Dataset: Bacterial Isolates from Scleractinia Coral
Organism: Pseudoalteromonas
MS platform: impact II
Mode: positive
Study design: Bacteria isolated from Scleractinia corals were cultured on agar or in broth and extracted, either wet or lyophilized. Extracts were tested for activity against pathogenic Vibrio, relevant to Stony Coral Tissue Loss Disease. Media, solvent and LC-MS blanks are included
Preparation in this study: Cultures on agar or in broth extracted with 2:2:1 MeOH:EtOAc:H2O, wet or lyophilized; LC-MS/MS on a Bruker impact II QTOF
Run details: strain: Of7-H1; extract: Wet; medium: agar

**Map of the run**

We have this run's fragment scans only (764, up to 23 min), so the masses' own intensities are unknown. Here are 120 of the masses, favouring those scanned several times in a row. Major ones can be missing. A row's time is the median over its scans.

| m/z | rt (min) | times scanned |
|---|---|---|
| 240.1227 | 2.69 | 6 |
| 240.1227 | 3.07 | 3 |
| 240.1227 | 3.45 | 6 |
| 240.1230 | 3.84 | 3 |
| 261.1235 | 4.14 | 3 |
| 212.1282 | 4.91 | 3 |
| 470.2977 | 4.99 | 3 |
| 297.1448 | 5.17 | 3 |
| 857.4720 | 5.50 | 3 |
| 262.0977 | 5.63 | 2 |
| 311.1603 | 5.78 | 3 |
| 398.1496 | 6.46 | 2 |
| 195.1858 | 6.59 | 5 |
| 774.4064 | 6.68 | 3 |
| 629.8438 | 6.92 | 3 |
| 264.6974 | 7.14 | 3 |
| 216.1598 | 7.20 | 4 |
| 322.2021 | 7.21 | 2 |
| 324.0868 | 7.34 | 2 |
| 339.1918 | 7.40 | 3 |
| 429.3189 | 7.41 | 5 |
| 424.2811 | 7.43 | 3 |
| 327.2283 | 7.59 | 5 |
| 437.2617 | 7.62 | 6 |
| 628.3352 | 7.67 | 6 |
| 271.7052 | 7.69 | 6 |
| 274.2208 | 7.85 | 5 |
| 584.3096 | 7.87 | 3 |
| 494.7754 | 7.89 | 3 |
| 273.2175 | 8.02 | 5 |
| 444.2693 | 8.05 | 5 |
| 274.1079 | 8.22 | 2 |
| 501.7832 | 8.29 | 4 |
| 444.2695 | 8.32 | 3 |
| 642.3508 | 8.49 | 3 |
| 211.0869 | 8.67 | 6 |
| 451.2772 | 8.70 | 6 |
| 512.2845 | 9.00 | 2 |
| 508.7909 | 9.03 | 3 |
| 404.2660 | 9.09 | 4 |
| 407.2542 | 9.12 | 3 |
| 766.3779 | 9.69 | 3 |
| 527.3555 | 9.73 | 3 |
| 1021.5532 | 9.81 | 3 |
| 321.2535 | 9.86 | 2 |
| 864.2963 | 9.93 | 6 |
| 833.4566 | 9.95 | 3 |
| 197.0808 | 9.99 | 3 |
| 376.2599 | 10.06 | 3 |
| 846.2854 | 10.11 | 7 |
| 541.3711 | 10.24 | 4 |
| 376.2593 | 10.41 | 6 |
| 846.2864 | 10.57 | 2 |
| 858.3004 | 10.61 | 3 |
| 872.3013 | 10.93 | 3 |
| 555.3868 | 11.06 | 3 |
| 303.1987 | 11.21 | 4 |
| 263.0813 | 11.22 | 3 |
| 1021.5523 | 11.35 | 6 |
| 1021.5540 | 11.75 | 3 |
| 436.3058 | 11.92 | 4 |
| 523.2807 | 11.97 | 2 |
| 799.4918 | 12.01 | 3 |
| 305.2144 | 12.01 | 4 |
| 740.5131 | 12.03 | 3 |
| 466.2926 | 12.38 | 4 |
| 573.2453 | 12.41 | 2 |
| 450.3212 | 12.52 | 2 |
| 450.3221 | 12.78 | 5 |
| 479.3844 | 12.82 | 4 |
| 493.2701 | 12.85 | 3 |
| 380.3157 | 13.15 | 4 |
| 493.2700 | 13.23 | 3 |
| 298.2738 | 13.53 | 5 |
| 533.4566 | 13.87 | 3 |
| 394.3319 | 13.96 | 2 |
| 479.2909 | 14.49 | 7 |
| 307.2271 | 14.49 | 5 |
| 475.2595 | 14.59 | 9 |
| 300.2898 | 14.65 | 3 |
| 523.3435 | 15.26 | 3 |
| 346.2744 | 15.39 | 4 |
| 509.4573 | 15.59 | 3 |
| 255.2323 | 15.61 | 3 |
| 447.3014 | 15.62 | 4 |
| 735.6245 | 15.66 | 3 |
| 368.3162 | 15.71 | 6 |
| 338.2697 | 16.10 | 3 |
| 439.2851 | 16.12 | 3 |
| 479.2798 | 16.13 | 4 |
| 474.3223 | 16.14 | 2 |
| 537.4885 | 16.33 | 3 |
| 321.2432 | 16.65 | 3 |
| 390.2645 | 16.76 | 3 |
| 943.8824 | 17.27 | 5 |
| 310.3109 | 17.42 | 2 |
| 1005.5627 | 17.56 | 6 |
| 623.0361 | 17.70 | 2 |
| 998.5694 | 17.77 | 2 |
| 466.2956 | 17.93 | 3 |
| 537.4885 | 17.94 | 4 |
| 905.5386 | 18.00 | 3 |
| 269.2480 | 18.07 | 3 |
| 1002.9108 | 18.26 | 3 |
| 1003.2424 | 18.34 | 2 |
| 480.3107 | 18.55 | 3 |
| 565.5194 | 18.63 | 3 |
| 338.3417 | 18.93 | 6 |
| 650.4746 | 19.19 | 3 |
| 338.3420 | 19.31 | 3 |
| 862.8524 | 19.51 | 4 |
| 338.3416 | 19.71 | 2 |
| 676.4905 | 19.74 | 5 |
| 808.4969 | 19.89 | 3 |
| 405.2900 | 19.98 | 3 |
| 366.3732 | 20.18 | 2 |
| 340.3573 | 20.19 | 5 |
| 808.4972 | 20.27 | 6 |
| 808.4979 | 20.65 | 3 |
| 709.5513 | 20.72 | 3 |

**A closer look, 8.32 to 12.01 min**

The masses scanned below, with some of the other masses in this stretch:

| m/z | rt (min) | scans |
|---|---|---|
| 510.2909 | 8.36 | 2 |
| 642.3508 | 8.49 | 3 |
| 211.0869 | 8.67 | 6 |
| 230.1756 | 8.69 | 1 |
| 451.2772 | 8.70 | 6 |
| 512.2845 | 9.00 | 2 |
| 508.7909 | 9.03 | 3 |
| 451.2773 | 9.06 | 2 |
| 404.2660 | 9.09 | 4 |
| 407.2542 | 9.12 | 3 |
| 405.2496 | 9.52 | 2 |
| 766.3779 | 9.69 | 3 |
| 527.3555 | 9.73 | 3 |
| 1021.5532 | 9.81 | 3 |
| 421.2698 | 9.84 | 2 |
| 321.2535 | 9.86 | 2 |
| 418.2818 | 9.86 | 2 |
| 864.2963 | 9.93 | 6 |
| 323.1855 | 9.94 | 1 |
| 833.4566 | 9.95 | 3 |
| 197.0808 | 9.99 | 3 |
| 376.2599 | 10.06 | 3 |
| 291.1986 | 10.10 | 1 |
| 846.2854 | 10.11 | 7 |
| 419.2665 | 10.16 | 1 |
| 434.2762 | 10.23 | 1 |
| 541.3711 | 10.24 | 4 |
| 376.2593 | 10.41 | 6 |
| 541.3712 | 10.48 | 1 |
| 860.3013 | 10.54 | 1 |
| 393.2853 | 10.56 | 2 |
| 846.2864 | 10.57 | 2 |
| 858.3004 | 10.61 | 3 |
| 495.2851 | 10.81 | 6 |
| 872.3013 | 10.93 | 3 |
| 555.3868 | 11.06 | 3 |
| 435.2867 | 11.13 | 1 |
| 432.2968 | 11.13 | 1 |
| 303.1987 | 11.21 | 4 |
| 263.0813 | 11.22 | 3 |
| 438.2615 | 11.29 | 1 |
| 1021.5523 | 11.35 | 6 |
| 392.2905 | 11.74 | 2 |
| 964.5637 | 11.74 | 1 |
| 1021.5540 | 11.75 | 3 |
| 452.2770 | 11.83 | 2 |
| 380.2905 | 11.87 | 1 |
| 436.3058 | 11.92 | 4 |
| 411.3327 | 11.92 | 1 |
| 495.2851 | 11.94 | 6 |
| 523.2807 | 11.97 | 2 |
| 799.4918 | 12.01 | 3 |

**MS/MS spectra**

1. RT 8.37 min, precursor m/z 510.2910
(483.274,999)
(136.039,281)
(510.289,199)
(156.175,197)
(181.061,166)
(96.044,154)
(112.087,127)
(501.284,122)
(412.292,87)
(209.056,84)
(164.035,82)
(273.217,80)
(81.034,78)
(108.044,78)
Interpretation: By mass alone: 156.175 C10H22N+.

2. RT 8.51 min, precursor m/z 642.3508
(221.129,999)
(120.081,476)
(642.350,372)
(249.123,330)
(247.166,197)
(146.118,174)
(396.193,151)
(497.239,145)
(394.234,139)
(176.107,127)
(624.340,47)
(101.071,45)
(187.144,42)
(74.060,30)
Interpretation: Likely formula C33H47N5O8 ([M+H]+, ion C33H48N5O8+). Class: Polypeptides.
Peak assignments:
- m/z 101.071 C4H9N2O+
- m/z 120.081 C8H10N+
- m/z 146.118 C7H16NO2+
- m/z 176.107 C11H14NO+
- m/z 187.144 C9H19N2O2+
- m/z 221.129 C12H17N2O2+
- m/z 247.166 C11H23N2O4+
- m/z 249.123 C13H17N2O3+
- m/z 394.234 C20H32N3O5+
- m/z 396.193 C22H26N3O4+
- m/z 497.239 C26H33N4O6+
- m/z 624.340 C33H46N5O7+
- m/z 642.350 C33H48N5O8+ (precursor)

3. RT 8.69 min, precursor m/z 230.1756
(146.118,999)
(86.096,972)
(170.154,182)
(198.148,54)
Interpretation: Likely formula C12H23NO3 ([M+H]+, ion C12H24NO3+).
Peak assignments:
- m/z 86.096 C5H12N+
- m/z 146.118 C7H16NO2+
- m/z 170.154 C10H20NO+
- m/z 198.148 C11H20NO2+

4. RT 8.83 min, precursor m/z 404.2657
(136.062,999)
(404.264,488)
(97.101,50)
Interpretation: Likely formula C21H33N5O3 ([M+H]+, ion C21H34N5O3+). Class: Imidazopyrimidines.
Ranked candidates for C21H33N5O3 [M+H]+:
- O=C(O)CCCCCCCCCCCCCCC(=O)Nc1ncnc2nc[nH]c12 (in silico): 0.23
- none of these: 0.77
Peak assignments:
- m/z 97.101 C7H13+
- m/z 136.062 C5H6N5+
- m/z 404.264 C21H34N5O3+ (precursor)

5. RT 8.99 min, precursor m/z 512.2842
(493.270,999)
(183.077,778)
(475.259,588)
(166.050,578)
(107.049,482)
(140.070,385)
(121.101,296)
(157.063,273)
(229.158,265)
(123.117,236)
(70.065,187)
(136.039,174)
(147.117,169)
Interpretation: By mass alone: 147.117 C11H15+, 123.117 C9H15+, 121.101 C9H13+, 70.065 C4H8N+. Possible markers: 70.065 (proline immonium).

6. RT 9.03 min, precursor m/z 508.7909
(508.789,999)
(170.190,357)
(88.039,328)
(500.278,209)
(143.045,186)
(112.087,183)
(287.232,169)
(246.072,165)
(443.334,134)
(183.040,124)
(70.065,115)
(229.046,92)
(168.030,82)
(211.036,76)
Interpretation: By mass alone: 170.190 C11H24N+, 88.039 C3H6NO2+, 70.065 C4H8N+. Possible markers: 70.065 (proline immonium).

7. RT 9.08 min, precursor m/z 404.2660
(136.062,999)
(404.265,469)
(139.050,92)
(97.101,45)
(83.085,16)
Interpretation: Likely formula C21H33N5O3 ([M+H]+, ion C21H34N5O3+).
Ranked candidates for C21H33N5O3 [M+H]+:
- O=C(O)CCCCCCCCCCCCCCC(=O)Nc1ncnc2nc[nH]c12 (in silico): 0.14
- none of these: 0.86
Peak assignments:
- m/z 97.101 C7H13+
- m/z 136.062 C5H6N5+
- m/z 139.050 C6H7N2O2+
- m/z 404.265 C21H34N5O3+ (precursor)

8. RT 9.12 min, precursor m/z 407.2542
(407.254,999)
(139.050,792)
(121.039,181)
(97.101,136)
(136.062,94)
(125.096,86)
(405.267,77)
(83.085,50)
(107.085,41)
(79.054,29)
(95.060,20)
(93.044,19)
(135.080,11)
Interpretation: Likely formula C22H34N2O5 ([M+H]+, ion C22H35N2O5+).
Peak assignments:
- m/z 83.085 C6H11+
- m/z 97.101 C7H13+
- m/z 107.085 C8H11+
- m/z 121.039 C6H5N2O+
- m/z 125.096 C8H13O+
- m/z 139.050 C6H7N2O2+
- m/z 407.254 C22H35N2O5+ (precursor)

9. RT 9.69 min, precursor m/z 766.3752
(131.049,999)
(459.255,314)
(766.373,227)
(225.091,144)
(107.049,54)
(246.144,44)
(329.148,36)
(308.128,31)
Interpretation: Likely formula C38H51N7O10 ([M+H]+, ion C38H52N7O10+). Class: Peptidomimetics.
Ranked candidates for C38H51N7O10 [M+H]+:
- Alterochromide A', CC(C)CC1NC(=O)C(CC(N)=O)NC(=O)C(CC(N)=O)NC(=O)C(C(C)C)NC(=O)C(NC(=O)C=CC=CC=CC=Cc2ccc(O)cc2)C(C)OC1=O: 0.09
- Alterochromide A, CCC(C)C1NC(=O)C(CC(N)=O)NC(=O)C(CC(N)=O)NC(=O)C(C(C)C)NC(=O)C(NC(=O)C=CC=CC=CC=Cc2ccc(O)cc2)C(C)OC1=O: 0.03
- none of these: 0.88
Peak assignments:
- m/z 107.049 C7H7O+
- m/z 131.049 C9H7O+
- m/z 225.091 C15H13O2+
- m/z 246.144 C10H20N3O4+
- m/z 766.373 C38H52N7O10+ (precursor)

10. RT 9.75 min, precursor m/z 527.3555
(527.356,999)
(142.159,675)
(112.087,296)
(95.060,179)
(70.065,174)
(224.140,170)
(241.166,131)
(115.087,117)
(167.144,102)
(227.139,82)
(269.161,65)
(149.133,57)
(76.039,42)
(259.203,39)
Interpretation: Tentative composition C25H47N6O6+.
Peak assignments:
- m/z 70.065 C4H8N+
- m/z 76.039 C2H6NO2+
- m/z 95.060 C5H7N2+
- m/z 112.087 C5H10N3+
- m/z 115.087 C5H11N2O+
- m/z 142.159 C9H20N+
- m/z 149.133 C11H17+
- m/z 167.144 C11H19O+
- m/z 224.140 C11H18N3O2+
- m/z 227.139 C11H19N2O3+
- m/z 241.166 C11H21N4O2+
- m/z 259.203 C13H27N2O3+
- m/z 269.161 C12H21N4O3+
- m/z 527.356 C25H47N6O6+ (precursor)

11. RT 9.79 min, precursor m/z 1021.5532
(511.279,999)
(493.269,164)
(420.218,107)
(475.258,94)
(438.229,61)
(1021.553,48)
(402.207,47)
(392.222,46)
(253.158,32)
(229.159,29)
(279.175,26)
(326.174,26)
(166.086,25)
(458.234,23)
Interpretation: Composition C58H77N4O12+; not identified further.
Peak assignments:
- m/z 392.222 C25H30NO3+
- m/z 438.229 C26H32NO5+
- m/z 511.279 C29H39N2O6+
- m/z 1021.553 C58H77N4O12+ (precursor)

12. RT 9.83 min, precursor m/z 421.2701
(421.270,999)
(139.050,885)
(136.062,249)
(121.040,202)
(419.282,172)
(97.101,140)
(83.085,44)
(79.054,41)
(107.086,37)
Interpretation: By mass alone: 97.101 C7H13+, 83.085 C6H11+.

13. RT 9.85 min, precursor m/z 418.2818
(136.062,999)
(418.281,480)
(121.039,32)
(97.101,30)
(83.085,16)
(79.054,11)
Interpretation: Likely formula C22H35N5O3 ([M+H]+, ion C22H36N5O3+).
Peak assignments:
- m/z 136.062 C5H6N5+
- m/z 418.281 C22H36N5O3+ (precursor)

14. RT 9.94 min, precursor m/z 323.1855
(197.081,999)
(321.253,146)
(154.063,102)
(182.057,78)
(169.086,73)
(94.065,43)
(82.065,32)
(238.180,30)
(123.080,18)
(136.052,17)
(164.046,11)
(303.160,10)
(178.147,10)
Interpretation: Likely formula C18H26O5 ([M+H]+, ion C18H27O5+).
Ranked candidates for C18H26O5 [M+H]+:
- COC1=C(OC)C(=O)C(CCCCCCCCC=O)=C(C)C1=O: 0.33
- COc1c(O)c(C)c(CC=C(C)CCCC(C)=O)c(O)c1OC (in silico): 0.05
- 4-methyl-6-(2,3,4,5-tetramethoxy-6-methylphenyl)hex-4-enal, COc1c(C)c(CC=C(C)CCC=O)c(OC)c(OC)c1OC: 0.04
- none of these: 0.58
Peak assignments:
- m/z 154.063 C8H10O3+•
- m/z 169.086 C9H13O3+
- m/z 197.081 C10H13O4+

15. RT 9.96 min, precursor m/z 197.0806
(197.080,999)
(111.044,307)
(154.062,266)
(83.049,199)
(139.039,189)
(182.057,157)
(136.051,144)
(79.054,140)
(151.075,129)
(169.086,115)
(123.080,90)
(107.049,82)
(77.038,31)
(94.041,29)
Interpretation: Composition C10H13O4+; not identified further.
Peak assignments:
- m/z 77.038 C6H5+
- m/z 79.054 C6H7+
- m/z 83.049 C5H7O+
- m/z 107.049 C7H7O+
- m/z 111.044 C6H7O2+
- m/z 123.080 C8H11O+
- m/z 136.051 C8H8O2+•
- m/z 139.039 C7H7O3+
- m/z 151.075 C9H11O2+
- m/z 154.062 C8H10O3+•
- m/z 169.086 C9H13O3+
- m/z 182.057 C9H10O4+•
- m/z 197.080 C10H13O4+ (precursor)

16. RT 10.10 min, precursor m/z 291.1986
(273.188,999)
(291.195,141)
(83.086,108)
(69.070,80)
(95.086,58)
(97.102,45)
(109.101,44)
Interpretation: Likely formula C15H30O3S ([M+H]+, ion C15H31O3S+).
Peak assignments:
- m/z 69.070 C5H9+
- m/z 83.086 C6H11+
- m/z 95.086 C7H11+
- m/z 97.102 C7H13+
- m/z 109.101 C8H13+
- m/z 273.188 C15H29O2S+

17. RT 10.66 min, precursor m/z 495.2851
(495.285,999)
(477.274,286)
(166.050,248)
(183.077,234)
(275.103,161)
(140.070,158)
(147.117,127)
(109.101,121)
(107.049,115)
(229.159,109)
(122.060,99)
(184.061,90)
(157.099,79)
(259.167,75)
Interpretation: Likely formula C29H38N2O5 ([M+H]+, ion C29H39N2O5+).
Ranked candidates for C29H38N2O5 [M+H]+:
- CCC1C(C)CC2C3CC4=CCC(=O)c5c(O)[nH]c(c5O)CCCNC(=O)C=CCC4C3C3OC3C12: 0.16
- 10-epi-xanthobaccin C, CCC1CC2CC3C4CC=CC(=O)NCCCC5NC(=O)C(=C(O)C=CC4CC(=O)C3C2C1C)C5=O: 0.07
- none of these: 0.77
Peak assignments:
- m/z 107.049 C7H7O+
- m/z 109.101 C8H13+
- m/z 122.060 C7H8NO+
- m/z 140.070 C7H10NO2+
- m/z 147.117 C11H15+
- m/z 166.050 C8H8NO3+
- m/z 183.077 C8H11N2O3+
- m/z 184.061 C8H10NO4+
- m/z 229.159 C16H21O+
- m/z 275.103 C14H15N2O4+
- m/z 477.274 C29H37N2O4+
- m/z 495.285 C29H39N2O5+ (precursor)

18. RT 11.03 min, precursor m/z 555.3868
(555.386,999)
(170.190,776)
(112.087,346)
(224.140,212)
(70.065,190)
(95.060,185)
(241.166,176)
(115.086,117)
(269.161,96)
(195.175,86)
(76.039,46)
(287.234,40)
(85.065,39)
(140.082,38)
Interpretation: By mass alone: 170.190 C11H24N+, 115.086 C5H11N2O+, 95.060 C5H7N2+, 76.039 C2H6NO2+, 70.065 C4H8N+. Possible markers: 70.065 (proline immonium). Candidate ion formulas, none certain: C27H51N6O6+ 0.10.

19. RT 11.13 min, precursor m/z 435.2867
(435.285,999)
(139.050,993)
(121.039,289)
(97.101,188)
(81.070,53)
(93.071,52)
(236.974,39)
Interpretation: Likely formula C24H38N2O5 ([M+H]+, ion C24H39N2O5+).
Ranked candidates for C24H38N2O5 [M+H]+:
- O=C(O)CCCCCCCCCCCCCCCCC(=O)Nc1ncccc1C(=O)O (in silico): 0.11
- none of these: 0.89
Peak assignments:
- m/z 81.070 C6H9+
- m/z 93.071 C7H9+
- m/z 97.101 C7H13+
- m/z 121.039 C6H5N2O+
- m/z 139.050 C6H7N2O2+
- m/z 435.285 C24H39N2O5+ (precursor)

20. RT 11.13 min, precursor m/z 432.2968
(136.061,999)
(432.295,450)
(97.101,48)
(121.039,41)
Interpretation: Tentative composition C23H38N5O3+.
Peak assignments:
- m/z 97.101 C7H13+
- m/z 121.039 C6H5N2O+
- m/z 136.061 C5H6N5+
- m/z 432.295 C23H38N5O3+ (precursor)

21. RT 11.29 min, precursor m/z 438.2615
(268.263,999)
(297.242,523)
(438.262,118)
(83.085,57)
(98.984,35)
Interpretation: Likely formula C20H40NO7P ([M+H]+, ion C20H41NO7P+). Class: Glycerophospholipids. A better scan would help confirm this.
Peak assignments:
- m/z 83.085 C6H11+
- m/z 268.263 C17H34NO+
- m/z 297.242 C18H33O3+
- m/z 438.262 C20H41NO7P+ (precursor)

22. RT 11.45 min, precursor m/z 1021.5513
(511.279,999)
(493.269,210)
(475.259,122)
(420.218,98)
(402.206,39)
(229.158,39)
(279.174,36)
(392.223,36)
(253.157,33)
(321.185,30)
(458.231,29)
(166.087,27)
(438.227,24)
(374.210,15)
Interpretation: Composition C58H77N4O12+; not identified further.

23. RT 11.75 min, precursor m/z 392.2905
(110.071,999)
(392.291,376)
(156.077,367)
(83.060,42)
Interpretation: Likely formula C22H37N3O3 ([M+H]+, ion C22H38N3O3+). Class: Carboxylic acids and derivatives.
Peak assignments:
- m/z 83.060 C4H7N2+
- m/z 110.071 C5H8N3+
- m/z 156.077 C6H10N3O2+
- m/z 392.291 C22H38N3O3+ (precursor)

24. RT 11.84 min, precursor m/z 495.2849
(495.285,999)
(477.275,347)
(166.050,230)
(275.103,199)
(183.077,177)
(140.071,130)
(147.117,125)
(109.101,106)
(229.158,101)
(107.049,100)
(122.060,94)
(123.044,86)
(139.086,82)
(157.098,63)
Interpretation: Likely formula C29H38N2O5 ([M+H]+, ion C29H39N2O5+).
Ranked candidates for C29H38N2O5 [M+H]+:
- CCC1C(C)CC2C3CC4=CCC(=O)c5c(O)[nH]c(c5O)CCCNC(=O)C=CCC4C3C3OC3C12: 0.16
- 10-epi-xanthobaccin C, CCC1CC2CC3C4CC=CC(=O)NCCCC5NC(=O)C(=C(O)C=CC4CC(=O)C3C2C1C)C5=O: 0.07
- none of these: 0.77
Peak assignments:
- m/z 107.049 C7H7O+
- m/z 109.101 C8H13+
- m/z 122.060 C7H8NO+
- m/z 123.044 C7H7O2+
- m/z 139.086 C7H11N2O+
- m/z 140.071 C7H10NO2+
- m/z 147.117 C11H15+
- m/z 166.050 C8H8NO3+
- m/z 183.077 C8H11N2O3+
- m/z 229.158 C16H21O+
- m/z 275.103 C14H15N2O4+
- m/z 477.275 C29H37N2O4+
- m/z 495.285 C29H39N2O5+ (precursor)

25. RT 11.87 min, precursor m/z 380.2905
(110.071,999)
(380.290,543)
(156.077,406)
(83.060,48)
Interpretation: Likely formula C21H37N3O3 ([M+H]+, ion C21H38N3O3+). Class: Carboxylic acids and derivatives.
Peak assignments:
- m/z 83.060 C4H7N2+
- m/z 110.071 C5H8N3+
- m/z 156.077 C6H10N3O2+
- m/z 380.290 C21H38N3O3+ (precursor)

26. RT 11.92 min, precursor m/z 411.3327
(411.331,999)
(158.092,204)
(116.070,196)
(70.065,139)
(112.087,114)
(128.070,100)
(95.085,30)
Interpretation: Likely formula C22H42N4O3 ([M+H]+, ion C22H43N4O3+). Class: Carboxylic acids and derivatives.
Peak assignments:
- m/z 70.065 C4H8N+
- m/z 95.085 C7H11+
- m/z 112.087 C5H10N3+
- m/z 116.070 C5H10NO2+
- m/z 128.070 C6H10NO2+
- m/z 158.092 C6H12N3O2+
- m/z 411.331 C22H43N4O3+ (precursor)

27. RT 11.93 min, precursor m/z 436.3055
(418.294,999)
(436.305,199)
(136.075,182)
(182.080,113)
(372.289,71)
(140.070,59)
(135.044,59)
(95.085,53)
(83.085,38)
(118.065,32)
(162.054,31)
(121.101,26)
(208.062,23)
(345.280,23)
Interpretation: Likely formula C25H41NO5 ([M+H]+, ion C25H42NO5+). Class: Carboxylic acids and derivatives.
Peak assignments:
- m/z 95.085 C7H11+
- m/z 135.044 C8H7O2+
- m/z 136.075 C8H10NO+
- m/z 140.070 C7H10NO2+
- m/z 182.080 C9H12NO3+
- m/z 372.289 C24H38NO2+
- m/z 418.294 C25H40NO4+
- m/z 436.305 C25H42NO5+ (precursor)

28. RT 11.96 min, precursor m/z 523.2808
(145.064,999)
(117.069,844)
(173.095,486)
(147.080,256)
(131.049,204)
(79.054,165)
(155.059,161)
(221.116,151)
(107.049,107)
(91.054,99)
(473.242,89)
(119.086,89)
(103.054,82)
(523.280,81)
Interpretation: Tentative composition C30H39N2O6+.
Peak assignments:
- m/z 79.054 C6H7+
- m/z 91.054 C7H7+
- m/z 103.054 C8H7+
- m/z 107.049 C7H7O+
- m/z 117.069 C9H9+
- m/z 119.086 C9H11+
- m/z 131.049 C9H7O+
- m/z 145.064 C10H9O+
- m/z 147.080 C10H11O+
- m/z 155.059 C10H7N2+
- m/z 173.095 C12H13O+
- m/z 221.116 C13H17O3+
- m/z 473.242 C29H33N2O4+
- m/z 523.280 C30H39N2O6+ (precursor)

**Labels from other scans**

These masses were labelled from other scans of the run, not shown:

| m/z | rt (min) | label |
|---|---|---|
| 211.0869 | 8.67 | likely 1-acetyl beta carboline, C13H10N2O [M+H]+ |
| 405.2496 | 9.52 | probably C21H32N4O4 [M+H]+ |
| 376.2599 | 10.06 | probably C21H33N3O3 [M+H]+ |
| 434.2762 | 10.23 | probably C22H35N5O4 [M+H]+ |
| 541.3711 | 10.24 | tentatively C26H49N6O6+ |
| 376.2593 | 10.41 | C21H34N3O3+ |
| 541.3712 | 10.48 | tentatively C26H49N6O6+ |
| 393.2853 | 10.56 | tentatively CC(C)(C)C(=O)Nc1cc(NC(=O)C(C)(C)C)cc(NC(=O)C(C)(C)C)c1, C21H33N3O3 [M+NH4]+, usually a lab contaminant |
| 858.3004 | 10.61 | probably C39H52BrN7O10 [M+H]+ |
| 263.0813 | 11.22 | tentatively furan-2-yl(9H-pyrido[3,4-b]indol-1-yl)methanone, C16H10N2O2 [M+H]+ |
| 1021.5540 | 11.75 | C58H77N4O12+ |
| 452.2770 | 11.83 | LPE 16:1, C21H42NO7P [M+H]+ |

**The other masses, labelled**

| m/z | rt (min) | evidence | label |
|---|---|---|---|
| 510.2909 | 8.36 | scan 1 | no label |
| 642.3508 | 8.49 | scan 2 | probably C33H47N5O8 [M+H]+ |
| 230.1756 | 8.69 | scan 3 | probably C12H23NO3 [M+H]+ |
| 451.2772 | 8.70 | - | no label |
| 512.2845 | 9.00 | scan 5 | no label |
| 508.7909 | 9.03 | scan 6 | no label |
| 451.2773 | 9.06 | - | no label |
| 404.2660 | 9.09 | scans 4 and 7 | probably C21H33N5O3 [M+H]+ |
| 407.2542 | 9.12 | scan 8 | probably C22H34N2O5 [M+H]+ |
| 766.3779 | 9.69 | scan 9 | probably C38H51N7O10 [M+H]+ |
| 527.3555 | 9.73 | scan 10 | tentatively C25H47N6O6+ |
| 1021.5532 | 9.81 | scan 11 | C58H77N4O12+ |
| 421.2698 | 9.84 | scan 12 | no label |
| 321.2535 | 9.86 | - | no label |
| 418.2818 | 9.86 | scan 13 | probably C22H35N5O3 [M+H]+ |
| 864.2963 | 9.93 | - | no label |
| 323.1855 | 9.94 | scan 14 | probably C18H26O5 [M+H]+ |
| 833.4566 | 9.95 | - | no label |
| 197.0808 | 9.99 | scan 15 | C10H13O4+ |
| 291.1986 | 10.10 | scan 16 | probably C15H30O3S [M+H]+ |
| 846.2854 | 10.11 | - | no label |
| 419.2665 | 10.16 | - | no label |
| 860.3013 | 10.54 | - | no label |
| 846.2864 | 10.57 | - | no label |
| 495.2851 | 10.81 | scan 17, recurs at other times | probably C29H38N2O5 [M+H]+ (perhaps background, or a peak's tail) |
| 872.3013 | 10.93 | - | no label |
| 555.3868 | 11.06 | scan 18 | no label |
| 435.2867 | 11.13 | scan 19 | probably C24H38N2O5 [M+H]+ |
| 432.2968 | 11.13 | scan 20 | tentatively C23H38N5O3+ |
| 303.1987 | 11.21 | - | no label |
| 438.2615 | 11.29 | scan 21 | probably C20H40NO7P [M+H]+ |
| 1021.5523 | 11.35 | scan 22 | C58H77N4O12+ |
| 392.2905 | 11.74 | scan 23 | probably C22H37N3O3 [M+H]+ |
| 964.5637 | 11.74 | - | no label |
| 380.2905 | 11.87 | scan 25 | probably C21H37N3O3 [M+H]+ |
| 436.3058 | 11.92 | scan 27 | probably C25H41NO5 [M+H]+ |
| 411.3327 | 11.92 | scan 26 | probably C22H42N4O3 [M+H]+ |
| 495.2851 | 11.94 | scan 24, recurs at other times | probably C29H38N2O5 [M+H]+ (perhaps background, or a peak's tail) |
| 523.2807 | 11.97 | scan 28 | tentatively C30H39N2O6+ |
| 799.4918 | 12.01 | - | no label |